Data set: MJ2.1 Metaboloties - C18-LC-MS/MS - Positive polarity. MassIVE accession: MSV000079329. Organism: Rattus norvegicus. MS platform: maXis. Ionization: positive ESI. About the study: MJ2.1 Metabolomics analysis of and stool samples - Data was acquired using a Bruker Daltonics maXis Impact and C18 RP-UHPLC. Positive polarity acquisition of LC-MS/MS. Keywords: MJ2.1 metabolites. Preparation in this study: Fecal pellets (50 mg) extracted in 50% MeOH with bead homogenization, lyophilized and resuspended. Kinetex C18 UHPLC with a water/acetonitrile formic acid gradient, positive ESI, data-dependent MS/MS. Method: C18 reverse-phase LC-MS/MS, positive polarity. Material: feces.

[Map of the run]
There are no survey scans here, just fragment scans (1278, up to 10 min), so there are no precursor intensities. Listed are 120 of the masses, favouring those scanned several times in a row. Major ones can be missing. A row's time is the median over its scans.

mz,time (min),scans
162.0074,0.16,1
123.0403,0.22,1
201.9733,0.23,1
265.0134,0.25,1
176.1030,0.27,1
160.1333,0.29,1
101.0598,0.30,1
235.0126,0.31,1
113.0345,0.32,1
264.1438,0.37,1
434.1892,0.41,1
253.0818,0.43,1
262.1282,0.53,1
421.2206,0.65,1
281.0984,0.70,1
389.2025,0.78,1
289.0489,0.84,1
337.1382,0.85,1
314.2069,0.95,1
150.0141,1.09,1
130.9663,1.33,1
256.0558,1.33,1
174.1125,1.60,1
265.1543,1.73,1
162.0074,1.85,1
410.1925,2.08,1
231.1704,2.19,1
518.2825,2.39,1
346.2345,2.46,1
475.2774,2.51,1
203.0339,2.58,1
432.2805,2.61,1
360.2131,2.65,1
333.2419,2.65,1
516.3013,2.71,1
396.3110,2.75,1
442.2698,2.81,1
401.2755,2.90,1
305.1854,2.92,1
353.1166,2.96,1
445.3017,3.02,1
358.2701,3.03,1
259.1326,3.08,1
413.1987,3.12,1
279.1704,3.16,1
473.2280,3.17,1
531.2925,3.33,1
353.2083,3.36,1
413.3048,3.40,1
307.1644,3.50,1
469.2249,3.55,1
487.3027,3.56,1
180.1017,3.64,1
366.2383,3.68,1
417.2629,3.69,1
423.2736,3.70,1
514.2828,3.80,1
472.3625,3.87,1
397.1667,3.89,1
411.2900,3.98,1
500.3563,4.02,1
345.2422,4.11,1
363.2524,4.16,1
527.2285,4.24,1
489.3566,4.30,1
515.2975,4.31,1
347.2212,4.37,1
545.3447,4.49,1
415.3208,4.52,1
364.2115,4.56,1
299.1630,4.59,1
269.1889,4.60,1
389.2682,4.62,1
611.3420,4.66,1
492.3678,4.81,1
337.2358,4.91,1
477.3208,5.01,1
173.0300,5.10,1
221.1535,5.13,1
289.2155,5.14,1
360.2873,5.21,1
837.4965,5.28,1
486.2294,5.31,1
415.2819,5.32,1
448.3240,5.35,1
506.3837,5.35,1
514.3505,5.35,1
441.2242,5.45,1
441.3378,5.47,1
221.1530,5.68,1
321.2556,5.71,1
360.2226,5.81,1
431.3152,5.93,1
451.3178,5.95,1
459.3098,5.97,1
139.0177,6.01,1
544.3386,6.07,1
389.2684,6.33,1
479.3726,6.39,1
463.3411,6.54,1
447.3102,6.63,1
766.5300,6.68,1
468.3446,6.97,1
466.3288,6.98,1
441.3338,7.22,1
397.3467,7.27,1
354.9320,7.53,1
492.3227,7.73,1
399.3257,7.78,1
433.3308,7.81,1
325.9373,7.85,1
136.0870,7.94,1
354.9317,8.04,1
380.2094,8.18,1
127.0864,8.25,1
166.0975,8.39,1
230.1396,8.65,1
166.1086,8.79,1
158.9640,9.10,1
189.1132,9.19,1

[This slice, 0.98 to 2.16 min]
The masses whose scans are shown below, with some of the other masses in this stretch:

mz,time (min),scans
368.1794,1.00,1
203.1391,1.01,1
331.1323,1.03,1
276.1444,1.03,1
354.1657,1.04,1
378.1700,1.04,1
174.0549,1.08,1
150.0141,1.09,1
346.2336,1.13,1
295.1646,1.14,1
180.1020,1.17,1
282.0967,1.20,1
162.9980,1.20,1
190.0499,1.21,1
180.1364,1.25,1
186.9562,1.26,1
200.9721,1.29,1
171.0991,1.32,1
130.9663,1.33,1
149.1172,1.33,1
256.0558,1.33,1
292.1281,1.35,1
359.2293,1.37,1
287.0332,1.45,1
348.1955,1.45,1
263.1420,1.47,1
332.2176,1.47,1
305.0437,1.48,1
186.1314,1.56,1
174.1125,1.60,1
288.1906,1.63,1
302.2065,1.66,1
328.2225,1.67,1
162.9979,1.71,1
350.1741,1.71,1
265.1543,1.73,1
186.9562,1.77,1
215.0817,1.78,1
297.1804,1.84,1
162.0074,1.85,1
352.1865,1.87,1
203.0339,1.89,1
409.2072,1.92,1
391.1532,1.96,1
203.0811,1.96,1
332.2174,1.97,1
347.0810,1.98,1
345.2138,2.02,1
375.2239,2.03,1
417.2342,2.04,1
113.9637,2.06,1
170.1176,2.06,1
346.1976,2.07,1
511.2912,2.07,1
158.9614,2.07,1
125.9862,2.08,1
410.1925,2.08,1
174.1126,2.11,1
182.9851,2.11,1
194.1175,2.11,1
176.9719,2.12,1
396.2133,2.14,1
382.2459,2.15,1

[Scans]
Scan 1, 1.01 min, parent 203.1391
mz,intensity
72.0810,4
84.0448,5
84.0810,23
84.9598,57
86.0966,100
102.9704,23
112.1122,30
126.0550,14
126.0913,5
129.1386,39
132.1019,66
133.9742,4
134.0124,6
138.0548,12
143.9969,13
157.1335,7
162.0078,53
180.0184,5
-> Likely formula C9H18N2O3 ([M+H]+, ion C9H19N2O3+).
Chance of each structure for C9H18N2O3 [M+H]+: 0.31 Ala-Ile, CCC(C)C(NC(=O)C(C)N)C(=O)O | 0.21 Ala-Leu, CC(C)CC(NC(=O)C(C)N)C(=O)O | 0.48 something else
Fragment ions: 157.1335 = C8H17N2O+ (CH2O2 lost) | 132.1019 = C6H14NO2+ (C3H5NO lost) | 129.1386 = C7H17N2+ (C2H2O3 lost) | 126.0913 = C7H12NO+ (C2H7NO2 lost) | 126.0550 = C6H8NO2+ | 112.1122 = C7H14N+ (C2H5NO3 lost) | 86.0966 = C5H12N+ | 84.0810 = C5H10N+ | 84.0448 = C4H6NO+ | 72.0810 = C4H10N+

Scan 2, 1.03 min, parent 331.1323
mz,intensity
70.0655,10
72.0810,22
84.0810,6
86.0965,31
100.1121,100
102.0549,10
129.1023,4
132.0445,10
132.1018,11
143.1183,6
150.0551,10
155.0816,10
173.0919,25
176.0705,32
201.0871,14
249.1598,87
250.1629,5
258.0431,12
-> Small ions: 173.0919 C7H13N2O3+, 155.0816 C7H11N2O2+, 143.1183 C7H15N2O+, 132.1018 C6H14NO2+, 102.0549 C4H8NO2+, 100.1121 C6H14N+, 86.0965 C5H12N+, 84.0810 C5H10N+, 72.0810 C4H10N+, 70.0655 C4H8N+. Possible markers: 86.0965 (leucine or isoleucine immonium). Ranked ion formulas (unconfirmed): C14H23N2O5S+, score 0.47.

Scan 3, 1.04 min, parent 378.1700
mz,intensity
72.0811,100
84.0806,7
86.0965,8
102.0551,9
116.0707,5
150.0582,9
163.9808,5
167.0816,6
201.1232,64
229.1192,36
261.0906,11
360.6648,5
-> [M+H]+ of C15H27N3O6S; a weak lead is Val-Glu-Met, CSCCC(NC(=O)C(CCC(=O)O)NC(=O)C(N)C(C)C)C(=O)O or something close to it.
Fragment ions: 261.0906 = C10H17N2O4S+ | 229.1192 = C10H17N2O4+ | 201.1232 = C9H17N2O3+ | 167.0816 = C8H11N2O2+ | 150.0582 = C5H12NO2S+ | 116.0707 = C5H10NO2+ | 102.0551 = C4H8NO2+ | 86.0965 = C5H12N+ | 84.0806 = C5H10N+ | 72.0811 = C4H10N+

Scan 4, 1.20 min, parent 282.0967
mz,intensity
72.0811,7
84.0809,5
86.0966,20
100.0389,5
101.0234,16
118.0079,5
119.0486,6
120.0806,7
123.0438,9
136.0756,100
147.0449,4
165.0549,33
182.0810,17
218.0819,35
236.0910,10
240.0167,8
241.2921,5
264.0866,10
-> Likely O=C(O)CCC(=O)NC(Cc1ccc(O)cc1)C(=O)O (C13H15NO6, [M+H]+). Likely class: Carboxylic acids and derivatives.
Chance of each structure for C13H15NO6 [M+H]+: 0.72 O=C(O)CCC(=O)NC(Cc1ccc(O)cc1)C(=O)O | 0.28 something else
Fragment ions: 264.0866 = C13H14NO5+ (H2O lost) | 236.0910 = C12H14NO4+ (CH2O2 lost) | 218.0819 = C12H12NO3+ (CH2O2 + H2O lost) | 182.0810 = C9H12NO3+ | 165.0549 = C9H9O3+ | 147.0449 = C9H7O2+ | 136.0756 = C8H10NO+ tyrosine immonium | 123.0438 = C7H7O2+ | 120.0806 = C8H10N+ phenylalanine immonium | 119.0486 = C8H7O+ | 101.0234 = C4H5O3+ | 100.0389 = C4H6NO2+ | 86.0966 = C5H12N+ | 84.0809 = C5H10N+ | 72.0811 = C4H10N+

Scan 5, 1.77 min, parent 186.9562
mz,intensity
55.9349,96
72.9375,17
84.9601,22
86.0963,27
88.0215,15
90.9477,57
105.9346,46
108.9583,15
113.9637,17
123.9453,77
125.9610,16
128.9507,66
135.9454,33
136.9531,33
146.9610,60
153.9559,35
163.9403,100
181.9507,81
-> Reads as inorganic or metal-containing ion.

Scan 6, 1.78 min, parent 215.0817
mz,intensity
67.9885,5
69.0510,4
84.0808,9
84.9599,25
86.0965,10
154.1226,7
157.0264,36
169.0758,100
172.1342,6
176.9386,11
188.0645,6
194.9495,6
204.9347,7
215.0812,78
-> Best ion formula, uncertain: C12H11N2O2+.
Chance of each structure for C12H10N2O2 [M+H]+: 0.35 4,9-dihydro-3H-pyrido[3,4-b]indole-3-carboxylic acid, O=C(O)C1Cc2c([nH]c3ccccc23)C=N1 | 0.65 something else
Fragment ions: 215.0812 = precursor | 169.0758 = C11H9N2+ (CH2O2 lost)

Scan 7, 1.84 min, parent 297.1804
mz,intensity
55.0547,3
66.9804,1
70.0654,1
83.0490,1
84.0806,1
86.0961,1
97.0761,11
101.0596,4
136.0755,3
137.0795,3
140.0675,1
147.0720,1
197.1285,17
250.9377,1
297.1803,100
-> Best ion formula, uncertain: C15H25N2O4+.
Fragment ions: 297.1803 = precursor | 197.1285 = C10H17N2O2+ | 136.0755 = C8H10NO+ | 101.0596 = C5H9O2+ | 97.0761 = C5H9N2+ | 86.0961 = C5H12N+ | 84.0806 = C5H10N+ | 83.0490 = C5H7O+ | 70.0654 = C4H8N+ | 55.0547 = C4H7+

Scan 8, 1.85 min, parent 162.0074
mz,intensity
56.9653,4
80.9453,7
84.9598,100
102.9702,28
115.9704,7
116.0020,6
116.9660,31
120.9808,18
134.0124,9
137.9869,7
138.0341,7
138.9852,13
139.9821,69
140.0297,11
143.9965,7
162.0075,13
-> Reads as inorganic or metal-containing ion.

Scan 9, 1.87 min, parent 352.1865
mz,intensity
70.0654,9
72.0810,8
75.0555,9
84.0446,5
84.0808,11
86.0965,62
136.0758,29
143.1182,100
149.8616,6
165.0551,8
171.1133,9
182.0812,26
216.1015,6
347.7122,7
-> Likely formula C17H25N3O5 ([M+H]+, ion C17H26N3O5+).
Chance of each structure for C17H25N3O5 [M+H]+: 0.20 Gly-Leu-Tyr, CC(C)CC(NC(=O)CN)C(=O)NC(Cc1ccc(O)cc1)C(=O)O | 0.12 Gly-Ile-Tyr, CCC(C)C(NC(=O)CN)C(=O)NC(Cc1ccc(O)cc1)C(=O)O | 0.68 something else
Fragment ions: 216.1015 = C13H14NO2+ | 182.0812 = C9H12NO3+ | 171.1133 = C8H15N2O2+ | 165.0551 = C9H9O3+ | 143.1182 = C7H15N2O+ | 136.0758 = C8H10NO+ | 86.0965 = C5H12N+ | 84.0808 = C5H10N+ | 84.0446 = C4H6NO+ | 75.0555 = C2H7N2O+ | 72.0810 = C4H10N+ | 70.0654 = C4H8N+

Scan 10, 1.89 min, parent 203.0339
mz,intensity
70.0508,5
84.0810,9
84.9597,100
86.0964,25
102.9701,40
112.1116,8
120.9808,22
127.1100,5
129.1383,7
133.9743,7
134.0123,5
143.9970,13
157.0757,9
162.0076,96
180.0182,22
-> Reads as calcium adduct ion (CaC5H11N2O4+).

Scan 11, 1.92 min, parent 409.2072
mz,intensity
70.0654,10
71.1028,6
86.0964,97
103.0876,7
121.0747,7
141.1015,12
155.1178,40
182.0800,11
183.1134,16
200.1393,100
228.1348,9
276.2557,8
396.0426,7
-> [M+H]+ of C19H28N4O6; a weak lead is Asn-Leu-Tyr, CC(C)CC(NC(=O)C(N)CC(N)=O)C(=O)NC(Cc1ccc(O)cc1)C(=O)O or something close to it. Likely class: Polypeptides.
Chance of each structure for C19H28N4O6 [M+H]+: 0.09 Asn-Leu-Tyr, CC(C)CC(NC(=O)C(N)CC(N)=O)C(=O)NC(Cc1ccc(O)cc1)C(=O)O | 0.07 Asn-Ile-Tyr, CCC(C)C(NC(=O)C(N)CC(N)=O)C(=O)NC(Cc1ccc(O)cc1)C(=O)O | 0.84 something else
Fragment ions: 228.1348 = C10H18N3O3+ | 200.1393 = C9H18N3O2+ | 183.1134 = C9H15N2O2+ | 182.0800 = C7H10N4O2+• | 155.1178 = C8H15N2O+ | 141.1015 = C7H13N2O+ | 103.0876 = C4H11N2O+ | 86.0964 = C5H12N+ | 70.0654 = C4H8N+

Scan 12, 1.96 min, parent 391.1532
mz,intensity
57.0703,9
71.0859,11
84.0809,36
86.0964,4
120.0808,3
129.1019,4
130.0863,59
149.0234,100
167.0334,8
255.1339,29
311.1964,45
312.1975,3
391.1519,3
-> Neutral losses: SO3 to 311.1964. Ranked ion formulas (unconfirmed): C16H27N2O7S+, score 0.54. Top candidate: [M+H]+ of C16H26N2O7S. If C16H27N2O7S+: assigned ions: 311.1964 C16H27N2O4+, 255.1339 C12H19N2O4+, 167.0334 C8H7O4+, 149.0234 C8H5O3+, 130.0863 C6H12NO2+, 84.0809 C5H10N+, 71.0859 C5H11+, 57.0703 C4H9+.

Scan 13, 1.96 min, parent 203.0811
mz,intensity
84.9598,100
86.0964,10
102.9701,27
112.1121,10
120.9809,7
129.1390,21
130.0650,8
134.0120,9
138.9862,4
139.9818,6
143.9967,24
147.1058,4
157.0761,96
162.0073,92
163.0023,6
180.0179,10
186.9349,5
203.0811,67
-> Reads as calcium adduct ion (CaC5H15N4O2+).

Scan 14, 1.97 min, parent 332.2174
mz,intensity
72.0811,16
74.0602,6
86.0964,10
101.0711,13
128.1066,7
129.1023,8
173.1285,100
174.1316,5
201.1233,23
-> Likely formula C15H29N3O5 ([M+H]+, ion C15H30N3O5+). Likely class: Carboxylic acids and derivatives.
Chance of each structure for C15H29N3O5 [M+H]+: 0.21 Thr-Val-Leu, CC(C)CC(NC(=O)C(NC(=O)C(N)C(C)O)C(C)C)C(=O)O | 0.09 Thr-Val-Ile, CCC(C)C(NC(=O)C(NC(=O)C(N)C(C)O)C(C)C)C(=O)O | 0.70 something else
Fragment ions: 201.1233 = C9H17N2O3+ | 173.1285 = C8H17N2O2+ | 129.1023 = C6H13N2O+ | 128.1066 = C7H14NO+ | 101.0711 = C4H9N2O+ | 86.0964 = C5H12N+ | 74.0602 = C3H8NO+ | 72.0811 = C4H10N+

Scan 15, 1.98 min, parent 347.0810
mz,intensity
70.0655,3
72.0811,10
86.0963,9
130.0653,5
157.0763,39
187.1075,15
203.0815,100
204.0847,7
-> Small ions: 157.0763 C10H9N2+, 130.0653 C9H8N+, 86.0963 C5H12N+, 72.0811 C4H10N+. Ranked ion formulas (unconfirmed): C15H15N4O4S+, score 0.34.

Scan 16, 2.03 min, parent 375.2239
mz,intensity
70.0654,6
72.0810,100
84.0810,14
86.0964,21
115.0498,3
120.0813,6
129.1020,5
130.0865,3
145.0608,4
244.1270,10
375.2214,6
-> Likely formula C16H30N4O6 ([M+H]+, ion C16H31N4O6+).
Fragment ions: 375.2214 = precursor | 129.1020 = C6H13N2O+ | 120.0813 = C8H10N+ | 86.0964 = C5H12N+ | 84.0810 = C5H10N+ | 72.0810 = C4H10N+ | 70.0654 = C4H8N+

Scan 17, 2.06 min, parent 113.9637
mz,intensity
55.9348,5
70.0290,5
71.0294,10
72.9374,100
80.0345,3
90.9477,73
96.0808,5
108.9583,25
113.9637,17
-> Reads as iron adduct ion (FeC2H4NO+).

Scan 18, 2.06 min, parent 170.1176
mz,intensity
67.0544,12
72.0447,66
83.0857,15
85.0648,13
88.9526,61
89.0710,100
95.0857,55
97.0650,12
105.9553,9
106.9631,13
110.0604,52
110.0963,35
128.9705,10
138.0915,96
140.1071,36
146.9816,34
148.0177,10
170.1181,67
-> Best ion formula, uncertain: C9H16NO2+.
Fragment ions: 170.1181 = precursor | 140.1071 = C8H14NO+ (CH2O lost) | 138.0915 = C8H12NO+ (CH4O lost) | 110.0963 = C7H12N+ (C2H4O2 lost) | 110.0604 = C6H8NO+ (C3H8O lost) | 97.0650 = C6H9O+ (C3H7NO lost) | 95.0857 = C7H11+ (C2H5NO2 lost) | 85.0648 = C5H9O+ (C4H7NO lost) | 83.0857 = C6H11+ (C3H5NO2 lost) | 72.0447 = C3H6NO+ (C6H10O lost) | 67.0544 = C5H7+

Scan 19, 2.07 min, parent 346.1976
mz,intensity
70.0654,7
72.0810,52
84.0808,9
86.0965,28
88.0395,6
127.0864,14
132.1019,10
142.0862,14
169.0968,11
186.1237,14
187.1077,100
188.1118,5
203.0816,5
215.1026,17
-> [M+H]+ of C15H27N3O6; a weak lead is Asp-Val-Leu, CC(C)CC(NC(=O)C(NC(=O)C(N)CC(=O)O)C(C)C)C(=O)O or something close to it. Likely class: Polypeptides.
Chance of each structure for C15H27N3O6 [M+H]+: 0.29 Asp-Val-Leu, CC(C)CC(NC(=O)C(NC(=O)C(N)CC(=O)O)C(C)C)C(=O)O | 0.12 Asp-Val-Ile, CCC(C)C(NC(=O)C(NC(=O)C(N)CC(=O)O)C(C)C)C(=O)O | 0.59 something else
Fragment ions: 215.1026 = C9H15N2O4+ | 187.1077 = C8H15N2O3+ | 186.1237 = C8H16N3O2+ | 169.0968 = C8H13N2O2+ | 142.0862 = C7H12NO2+ | 132.1019 = C6H14NO2+ | 127.0864 = C6H11N2O+ | 88.0395 = C3H6NO2+ | 86.0965 = C5H12N+ | 84.0808 = C5H10N+ | 72.0810 = C4H10N+ | 70.0654 = C4H8N+

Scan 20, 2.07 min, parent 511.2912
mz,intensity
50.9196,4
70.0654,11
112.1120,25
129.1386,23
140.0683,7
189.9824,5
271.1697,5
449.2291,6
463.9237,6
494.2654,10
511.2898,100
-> Neutral losses: NH3 to 494.2654. Small ions: 129.1386 C7H17N2+, 112.1120 C7H14N+, 70.0654 C4H8N+. Possible markers: 70.0654 (proline immonium).

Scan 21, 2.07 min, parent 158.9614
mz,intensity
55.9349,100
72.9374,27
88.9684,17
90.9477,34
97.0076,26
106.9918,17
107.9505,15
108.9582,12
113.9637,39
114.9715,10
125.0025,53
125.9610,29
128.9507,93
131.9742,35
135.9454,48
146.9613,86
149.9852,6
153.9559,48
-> Reads as salt cluster ion.

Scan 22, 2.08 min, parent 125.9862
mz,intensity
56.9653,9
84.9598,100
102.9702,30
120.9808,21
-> Reads as calcium adduct ion (CaC3H4NO2+).

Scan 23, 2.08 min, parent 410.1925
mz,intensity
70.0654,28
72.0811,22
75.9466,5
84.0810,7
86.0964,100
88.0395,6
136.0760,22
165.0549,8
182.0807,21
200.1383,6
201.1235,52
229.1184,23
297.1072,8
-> Likely formula C19H27N3O7 ([M+H]+, ion C19H28N3O7+). Likely class: Polypeptides.
Chance of each structure for C19H27N3O7 [M+H]+: 0.24 Leu-Asp-Tyr, CC(C)CC(N)C(=O)NC(CC(=O)O)C(=O)NC(Cc1ccc(O)cc1)C(=O)O | 0.13 Ile-Asp-Tyr, CCC(C)C(N)C(=O)NC(CC(=O)O)C(=O)NC(Cc1ccc(O)cc1)C(=O)O | 0.63 something else
Fragment ions: 297.1072 = C13H17N2O6+ | 229.1184 = C10H17N2O4+ | 201.1235 = C9H17N2O3+ | 182.0807 = C9H12NO3+ | 165.0549 = C9H9O3+ | 136.0760 = C8H10NO+ | 88.0395 = C3H6NO2+ | 86.0964 = C5H12N+ | 84.0810 = C5H10N+ | 72.0811 = C4H10N+ | 70.0654 = C4H8N+

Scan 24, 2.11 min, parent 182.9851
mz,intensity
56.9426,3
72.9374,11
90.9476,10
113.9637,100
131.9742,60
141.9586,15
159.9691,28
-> Reads as inorganic or metal-containing ion.

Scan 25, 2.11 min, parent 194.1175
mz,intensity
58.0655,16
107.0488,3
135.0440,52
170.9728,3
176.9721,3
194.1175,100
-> [M]+ of C11H16NO2; best candidate, uncertain: (4-carboxyphenyl)methyl-trimethylazanium, C[N+](C)(C)Cc1ccc(C(=O)O)cc1.
Chance of each structure for C11H16NO2 [M]+: 0.57 (4-carboxyphenyl)methyl-trimethylazanium, C[N+](C)(C)Cc1ccc(C(=O)O)cc1 | 0.06 (3-carboxyphenyl)methyl-trimethylazanium, C[N+](C)(C)Cc1cccc(C(=O)O)c1 | 0.37 something else
Fragment ions: 194.1175 = precursor | 135.0440 = C8H7O2+ (C3H9N lost) | 107.0488 = C7H7O+ (C4H9NO lost) | 58.0655 = C3H8N+

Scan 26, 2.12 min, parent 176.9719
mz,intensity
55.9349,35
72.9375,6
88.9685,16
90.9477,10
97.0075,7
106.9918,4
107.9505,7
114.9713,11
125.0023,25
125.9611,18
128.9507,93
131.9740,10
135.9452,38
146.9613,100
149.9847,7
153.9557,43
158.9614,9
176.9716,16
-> Reads as inorganic or metal-containing ion.

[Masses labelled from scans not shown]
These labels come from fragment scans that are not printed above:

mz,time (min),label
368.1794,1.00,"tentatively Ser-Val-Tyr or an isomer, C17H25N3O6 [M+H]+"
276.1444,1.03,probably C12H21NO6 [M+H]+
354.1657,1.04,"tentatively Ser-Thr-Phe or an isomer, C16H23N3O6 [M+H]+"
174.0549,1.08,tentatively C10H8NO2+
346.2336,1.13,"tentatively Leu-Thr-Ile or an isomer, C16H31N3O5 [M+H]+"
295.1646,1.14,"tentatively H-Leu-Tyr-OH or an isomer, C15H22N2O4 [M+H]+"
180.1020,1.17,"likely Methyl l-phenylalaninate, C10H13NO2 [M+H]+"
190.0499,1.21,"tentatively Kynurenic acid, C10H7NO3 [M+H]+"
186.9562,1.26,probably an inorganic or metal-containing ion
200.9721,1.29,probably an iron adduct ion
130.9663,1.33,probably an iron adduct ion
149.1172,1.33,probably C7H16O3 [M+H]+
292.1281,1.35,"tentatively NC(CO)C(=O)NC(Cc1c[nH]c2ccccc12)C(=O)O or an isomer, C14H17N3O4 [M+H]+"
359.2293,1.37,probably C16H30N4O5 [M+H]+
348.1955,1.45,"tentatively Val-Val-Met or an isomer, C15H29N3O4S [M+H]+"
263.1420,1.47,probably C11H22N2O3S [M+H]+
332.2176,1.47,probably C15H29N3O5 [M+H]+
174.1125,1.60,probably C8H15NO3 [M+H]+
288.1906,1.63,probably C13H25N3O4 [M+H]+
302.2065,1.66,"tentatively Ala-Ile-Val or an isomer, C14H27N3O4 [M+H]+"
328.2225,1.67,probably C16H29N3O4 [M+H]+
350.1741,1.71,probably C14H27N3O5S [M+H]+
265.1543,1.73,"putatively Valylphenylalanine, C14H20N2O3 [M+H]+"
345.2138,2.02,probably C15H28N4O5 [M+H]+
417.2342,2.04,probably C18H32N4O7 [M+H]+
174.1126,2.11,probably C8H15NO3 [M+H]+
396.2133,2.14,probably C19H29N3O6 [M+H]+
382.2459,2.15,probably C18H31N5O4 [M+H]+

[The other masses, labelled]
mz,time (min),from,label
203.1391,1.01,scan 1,probably C9H18N2O3 [M+H]+
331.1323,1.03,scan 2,unassigned
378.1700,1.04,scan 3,"tentatively Val-Glu-Met or an isomer, C15H27N3O6S [M+H]+"
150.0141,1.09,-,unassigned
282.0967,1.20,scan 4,"likely O=C(O)CCC(=O)NC(Cc1ccc(O)cc1)C(=O)O, C13H15NO6 [M+H]+"
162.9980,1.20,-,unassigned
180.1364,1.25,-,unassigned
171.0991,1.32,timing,probably [M+Na]+ of the molecule that gives 149.1172 (C7H16O3)
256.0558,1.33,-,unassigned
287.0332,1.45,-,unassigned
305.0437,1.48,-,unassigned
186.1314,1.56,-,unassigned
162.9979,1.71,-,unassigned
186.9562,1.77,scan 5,probably an inorganic or metal-containing ion
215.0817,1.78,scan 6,tentatively C12H11N2O2+
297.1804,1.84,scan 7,tentatively C15H25N2O4+
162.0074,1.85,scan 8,probably an inorganic or metal-containing ion
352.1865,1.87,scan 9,probably C17H25N3O5 [M+H]+
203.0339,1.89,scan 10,probably a calcium adduct ion
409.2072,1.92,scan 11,"tentatively Asn-Leu-Tyr or an isomer, C19H28N4O6 [M+H]+"
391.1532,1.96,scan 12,unassigned
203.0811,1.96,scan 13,probably a calcium adduct ion
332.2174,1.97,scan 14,probably C15H29N3O5 [M+H]+
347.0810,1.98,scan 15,unassigned
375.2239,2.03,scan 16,probably C16H30N4O6 [M+H]+
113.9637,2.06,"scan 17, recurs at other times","probably an iron adduct ion (perhaps background, or a peak's tail)"
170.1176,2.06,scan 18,tentatively C9H16NO2+
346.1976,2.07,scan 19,"tentatively Asp-Val-Leu or an isomer, C15H27N3O6 [M+H]+"
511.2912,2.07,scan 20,unassigned
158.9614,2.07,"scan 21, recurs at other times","probably a salt cluster ion (perhaps background, or a peak's tail)"
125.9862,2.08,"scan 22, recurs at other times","probably a calcium adduct ion (perhaps background, or a peak's tail)"
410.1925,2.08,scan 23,probably C19H27N3O7 [M+H]+
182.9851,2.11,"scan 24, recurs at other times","probably an inorganic or metal-containing ion (perhaps background, or a peak's tail)"
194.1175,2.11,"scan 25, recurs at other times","tentatively (4-carboxyphenyl)methyl-trimethylazanium, C11H16NO2 [M]+, usually a lab contaminant (perhaps background, or a peak's tail)"
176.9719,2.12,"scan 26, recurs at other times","probably an inorganic or metal-containing ion (perhaps background, or a peak's tail)"

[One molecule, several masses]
- At 1.33 min, 2 masses probably come from one molecule, C7H16O3: 149.1172 [M+H]+ and 171.0991 [M+Na]+.